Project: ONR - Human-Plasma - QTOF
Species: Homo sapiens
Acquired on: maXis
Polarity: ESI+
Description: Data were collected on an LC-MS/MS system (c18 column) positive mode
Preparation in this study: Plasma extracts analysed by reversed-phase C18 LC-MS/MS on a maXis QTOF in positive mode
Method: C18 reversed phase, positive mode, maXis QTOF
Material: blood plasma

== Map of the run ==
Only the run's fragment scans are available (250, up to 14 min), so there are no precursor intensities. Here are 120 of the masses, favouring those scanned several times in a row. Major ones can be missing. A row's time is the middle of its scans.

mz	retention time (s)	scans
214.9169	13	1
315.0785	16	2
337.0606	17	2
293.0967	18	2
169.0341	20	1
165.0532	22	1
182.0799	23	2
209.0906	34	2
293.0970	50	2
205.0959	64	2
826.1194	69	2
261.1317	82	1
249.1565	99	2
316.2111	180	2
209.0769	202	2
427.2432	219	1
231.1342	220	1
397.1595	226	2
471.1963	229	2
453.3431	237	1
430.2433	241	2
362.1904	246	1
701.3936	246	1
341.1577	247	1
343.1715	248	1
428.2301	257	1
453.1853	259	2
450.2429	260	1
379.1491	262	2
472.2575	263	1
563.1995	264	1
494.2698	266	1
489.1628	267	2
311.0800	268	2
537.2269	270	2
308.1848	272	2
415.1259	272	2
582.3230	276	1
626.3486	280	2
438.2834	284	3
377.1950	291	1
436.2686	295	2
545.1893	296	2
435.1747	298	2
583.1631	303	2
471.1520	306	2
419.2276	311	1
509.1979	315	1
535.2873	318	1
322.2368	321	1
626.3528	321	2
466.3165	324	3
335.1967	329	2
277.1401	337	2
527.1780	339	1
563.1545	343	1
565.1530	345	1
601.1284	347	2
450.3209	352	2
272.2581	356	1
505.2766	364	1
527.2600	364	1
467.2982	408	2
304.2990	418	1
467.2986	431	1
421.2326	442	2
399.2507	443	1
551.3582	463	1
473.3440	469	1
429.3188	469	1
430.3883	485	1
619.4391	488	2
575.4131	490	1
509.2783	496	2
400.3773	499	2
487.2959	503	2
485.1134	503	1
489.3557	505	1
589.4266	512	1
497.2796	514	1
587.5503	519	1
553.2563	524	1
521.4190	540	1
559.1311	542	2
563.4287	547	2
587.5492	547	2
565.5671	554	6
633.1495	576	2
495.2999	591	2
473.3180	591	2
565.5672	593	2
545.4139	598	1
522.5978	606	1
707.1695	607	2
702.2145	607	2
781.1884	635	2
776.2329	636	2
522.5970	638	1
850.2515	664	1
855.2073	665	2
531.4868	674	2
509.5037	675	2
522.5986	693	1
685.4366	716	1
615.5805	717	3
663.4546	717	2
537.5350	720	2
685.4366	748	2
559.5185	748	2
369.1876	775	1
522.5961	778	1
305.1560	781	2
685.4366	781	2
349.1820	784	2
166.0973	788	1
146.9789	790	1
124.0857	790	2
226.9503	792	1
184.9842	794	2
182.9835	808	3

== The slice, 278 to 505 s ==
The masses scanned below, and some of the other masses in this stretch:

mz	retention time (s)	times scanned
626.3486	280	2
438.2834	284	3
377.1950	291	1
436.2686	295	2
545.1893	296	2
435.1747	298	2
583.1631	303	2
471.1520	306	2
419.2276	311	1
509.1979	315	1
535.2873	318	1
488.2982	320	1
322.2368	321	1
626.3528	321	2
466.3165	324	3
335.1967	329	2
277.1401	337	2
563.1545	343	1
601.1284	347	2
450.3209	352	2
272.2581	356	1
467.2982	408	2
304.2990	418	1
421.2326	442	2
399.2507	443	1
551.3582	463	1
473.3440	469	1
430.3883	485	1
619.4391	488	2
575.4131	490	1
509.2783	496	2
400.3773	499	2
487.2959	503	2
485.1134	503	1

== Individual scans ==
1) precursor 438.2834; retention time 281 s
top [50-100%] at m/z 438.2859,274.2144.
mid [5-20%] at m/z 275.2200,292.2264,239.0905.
Losses from the precursor: C6H10O4 to 292.2264. Ion formula probably C24H40NO6+. Estimated probability 0.57.

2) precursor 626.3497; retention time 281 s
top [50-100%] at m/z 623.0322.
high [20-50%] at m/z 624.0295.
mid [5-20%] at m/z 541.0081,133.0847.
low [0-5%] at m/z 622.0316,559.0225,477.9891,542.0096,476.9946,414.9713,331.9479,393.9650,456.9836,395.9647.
Ion formula probably C32H52NO11+. A better scan would help confirm this. Much of the strong signal is not assigned to this ion.

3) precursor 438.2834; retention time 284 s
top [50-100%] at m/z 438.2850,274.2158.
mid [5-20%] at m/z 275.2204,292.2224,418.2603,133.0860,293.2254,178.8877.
Losses from the precursor: C6H10O4 to 292.2224. Ion formula probably C24H40NO6+. Estimated probability 0.57.

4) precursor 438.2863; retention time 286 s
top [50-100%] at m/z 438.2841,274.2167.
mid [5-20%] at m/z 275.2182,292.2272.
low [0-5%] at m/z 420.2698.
Losses from the precursor: C6H10O4 to 292.2272. Ion formula probably C24H40NO6+. Estimated probability 0.57.

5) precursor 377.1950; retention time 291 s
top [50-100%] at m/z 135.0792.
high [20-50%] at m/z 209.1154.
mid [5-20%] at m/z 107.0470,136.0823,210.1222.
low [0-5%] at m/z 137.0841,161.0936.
Likely Bisphenol A bis(2,3-dihydroxypropyl) ether, CC(C)(c1ccc(OCC(O)CO)cc1)c1ccc(OCC(O)CO)cc1 (C21H28O6, [M+H]+). Estimated probability 0.85. Likely class: Benzene and substituted derivatives.
Chance of each structure for C21H28O6 [M+H]+: Bisphenol A bis(2,3-dihydroxypropyl) ether, CC(C)(c1ccc(OCC(O)CO)cc1)c1ccc(OCC(O)CO)cc1, p=0.85; other, p=0.15

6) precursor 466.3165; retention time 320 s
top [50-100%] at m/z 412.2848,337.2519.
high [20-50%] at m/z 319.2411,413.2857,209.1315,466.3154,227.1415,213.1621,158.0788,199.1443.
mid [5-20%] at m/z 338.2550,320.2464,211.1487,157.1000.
Formula C26H43NO6, ion [M+H]+. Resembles glycocholic acid (CC(CCC(O)=NCC(=O)O)C1CCC2C3C(O)CC4CC(O)CCC4(C)C3CC(O)C12C) but not peak for peak; possibly an isomer. (Steroids and steroid derivatives)

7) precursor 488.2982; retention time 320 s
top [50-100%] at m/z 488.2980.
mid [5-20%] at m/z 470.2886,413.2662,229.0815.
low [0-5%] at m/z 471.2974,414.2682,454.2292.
Appears at about the same time as scan 6, and together they fit one molecule, C26H43NO6, as [M+H]+ there and [M+Na]+ here. The ion is then C26H43NNaO6+.
Chance of each structure for C26H43NO6 [M+Na]+: CC(CCC(=O)NCC(=O)O)C1CCC2C3CC(O)C4CC(O)CCC4(C)C3CC(O)C12C, p=0.07; glycocholic acid, CC(CCC(=O)NCC(=O)O)C1CCC2C3C(O)CC4CC(O)CCC4(C)C3CC(O)C12C, p=0.04; other, p=0.89

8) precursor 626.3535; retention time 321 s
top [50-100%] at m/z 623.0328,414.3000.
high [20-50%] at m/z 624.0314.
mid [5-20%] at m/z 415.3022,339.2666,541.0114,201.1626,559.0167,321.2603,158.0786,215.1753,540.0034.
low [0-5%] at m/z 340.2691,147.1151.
Peaks explained: 414.3000 C26H40NO3+, 339.2666 C24H35O+, 321.2603 C17H37O5+, 215.1753 C16H23+, 201.1626 C15H21+, 158.0786 C7H12NO3+. Likely formula C32H51NO11 ([M+H]+, ion C32H52NO11+). Much of the strong signal is not assigned to this ion.

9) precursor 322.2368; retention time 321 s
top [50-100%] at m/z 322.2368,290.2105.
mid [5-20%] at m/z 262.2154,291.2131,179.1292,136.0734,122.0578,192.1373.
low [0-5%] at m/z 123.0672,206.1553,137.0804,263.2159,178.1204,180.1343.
Losses from the precursor: CH4O to 290.2105, C2H4O2 to 262.2154. [M+H]+ of C19H31NO3; a weak lead is methyl 12-(5-hydroxy-6-methyl-2-pyridinyl)dodecanoate, COC(=O)CCCCCCCCCCCc1ccc(O)c(C)n1 or something close to it. Estimated probability 0.50.
Chance of each structure for C19H31NO3 [M+H]+: methyl 12-(5-hydroxy-6-methyl-2-pyridinyl)dodecanoate, COC(=O)CCCCCCCCCCCc1ccc(O)c(C)n1, p=0.27; other, p=0.73

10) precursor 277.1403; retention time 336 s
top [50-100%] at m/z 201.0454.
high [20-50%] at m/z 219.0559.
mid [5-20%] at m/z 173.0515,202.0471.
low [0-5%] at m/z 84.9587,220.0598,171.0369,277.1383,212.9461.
The ion is C14H22NaO4+. This ion alone may not settle the call. Much of the strong signal is not assigned to this ion.

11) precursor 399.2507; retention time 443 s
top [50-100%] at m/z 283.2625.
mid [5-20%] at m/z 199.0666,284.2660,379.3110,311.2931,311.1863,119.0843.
The ion is C18H40O7P+. This ion alone may not settle the call. Much of the strong signal is not assigned to this ion.

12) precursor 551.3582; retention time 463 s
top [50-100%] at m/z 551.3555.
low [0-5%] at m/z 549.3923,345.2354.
Ion formula probably C29H52NaO8+. This ion alone may not settle the call.

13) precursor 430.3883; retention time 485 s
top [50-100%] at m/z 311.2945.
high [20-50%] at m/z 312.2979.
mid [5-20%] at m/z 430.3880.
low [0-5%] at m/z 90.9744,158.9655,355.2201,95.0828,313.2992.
[M]+ of C25H52NO4; a weak lead is bis(2-hydroxyethyl)-methyl-(2-octadecanoyloxyethyl)azanium, CCCCCCCCCCCCCCCCCC(=O)OCC[N+](C)(CCO)CCO or something close to it. Estimated probability 0.62.

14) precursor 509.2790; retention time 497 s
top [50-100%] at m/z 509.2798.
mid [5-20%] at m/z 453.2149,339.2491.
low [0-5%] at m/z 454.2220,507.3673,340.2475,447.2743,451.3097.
Losses from the precursor: C4H8 to 453.2149. Ion formula probably C29H43NaO4P+. This ion alone may not settle the call.

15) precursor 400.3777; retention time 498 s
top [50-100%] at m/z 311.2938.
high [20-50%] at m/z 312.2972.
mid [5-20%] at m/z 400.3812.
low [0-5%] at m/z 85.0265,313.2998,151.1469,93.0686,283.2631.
Ion formula probably C24H50NO3+. Estimated probability 0.86.
Chance of each structure for C24H50NO3 [M]+: 2-hydroxyethyl-dimethyl-(2-octadecanoyloxyethyl)azanium, CCCCCCCCCCCCCCCCCC(=O)OCC[N+](C)(C)CCO, p=0.45; other, p=0.55

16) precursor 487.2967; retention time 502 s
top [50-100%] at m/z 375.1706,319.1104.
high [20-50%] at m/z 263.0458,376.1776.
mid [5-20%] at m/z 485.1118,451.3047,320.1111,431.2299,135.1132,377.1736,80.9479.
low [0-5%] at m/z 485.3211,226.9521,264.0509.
Losses from the precursor: C4H8 to 431.2299. Tentatively CC(C)(C)c1cc2c(c(C(C)(C)C)c1)OP(=O)(O)Oc1c(cc(C(C)(C)C)cc1C(C)(C)C)C2 (C29H43O4P, [M+H]+).

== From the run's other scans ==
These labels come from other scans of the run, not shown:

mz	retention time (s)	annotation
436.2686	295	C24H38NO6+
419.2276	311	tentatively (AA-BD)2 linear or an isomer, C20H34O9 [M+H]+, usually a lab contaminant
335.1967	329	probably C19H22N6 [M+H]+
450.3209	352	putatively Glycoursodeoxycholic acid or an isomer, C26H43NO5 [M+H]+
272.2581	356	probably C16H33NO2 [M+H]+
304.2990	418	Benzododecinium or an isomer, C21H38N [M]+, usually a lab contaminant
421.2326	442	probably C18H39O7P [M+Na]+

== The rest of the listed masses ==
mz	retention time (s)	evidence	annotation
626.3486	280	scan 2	tentatively C32H52NO11+ (the spectrum may be mixed)
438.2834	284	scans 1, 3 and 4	tentatively C24H40NO6+
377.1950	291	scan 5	likely Bisphenol A bis(2,3-dihydroxypropyl) ether, C21H28O6 [M+H]+, usually a lab contaminant
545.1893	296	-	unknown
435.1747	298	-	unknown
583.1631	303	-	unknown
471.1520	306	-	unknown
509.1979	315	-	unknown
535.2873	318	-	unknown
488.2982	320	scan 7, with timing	probably [M+Na]+ of the molecule that gives 466.3165 (tentatively glycocholic acid or an isomer)
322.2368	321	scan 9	tentatively methyl 12-(5-hydroxy-6-methyl-2-pyridinyl)dodecanoate or an isomer, C19H31NO3 [M+H]+
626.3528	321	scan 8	probably C32H51NO11 [M+H]+ (the spectrum may be mixed)
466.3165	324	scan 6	tentatively glycocholic acid or an isomer, C26H43NO6 [M+H]+
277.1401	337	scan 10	probably C14H22NaO4+ (the spectrum may be mixed)
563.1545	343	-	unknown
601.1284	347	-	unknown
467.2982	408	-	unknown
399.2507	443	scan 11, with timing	probably [M+H]+ of the molecule that gives 421.2326 (C18H39O7P)
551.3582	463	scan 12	tentatively C29H52NaO8+
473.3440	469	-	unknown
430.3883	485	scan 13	tentatively bis(2-hydroxyethyl)-methyl-(2-octadecanoyloxyethyl)azanium or an isomer, C25H52NO4 [M]+, usually a lab contaminant
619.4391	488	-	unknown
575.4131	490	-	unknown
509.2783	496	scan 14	tentatively C29H43NaO4P+
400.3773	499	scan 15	tentatively C24H50NO3+
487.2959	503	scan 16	tentatively CC(C)(C)c1cc2c(c(C(C)(C)C)c1)OP(=O)(O)Oc1c(cc(C(C)(C)C)cc1C(C)(C)C)C2, C29H43O4P [M+H]+, usually a lab contaminant
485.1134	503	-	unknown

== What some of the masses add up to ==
- At 324 s, 2 masses probably come from one molecule, tentatively glycocholic acid or an isomer (C26H43NO6): 466.3165 [M+H]+ and 488.2982 [M+Na]+.
- At 442 s, 2 masses probably come from one molecule, C18H39O7P: 421.2326 [M+Na]+ and 399.2507 [M+H]+.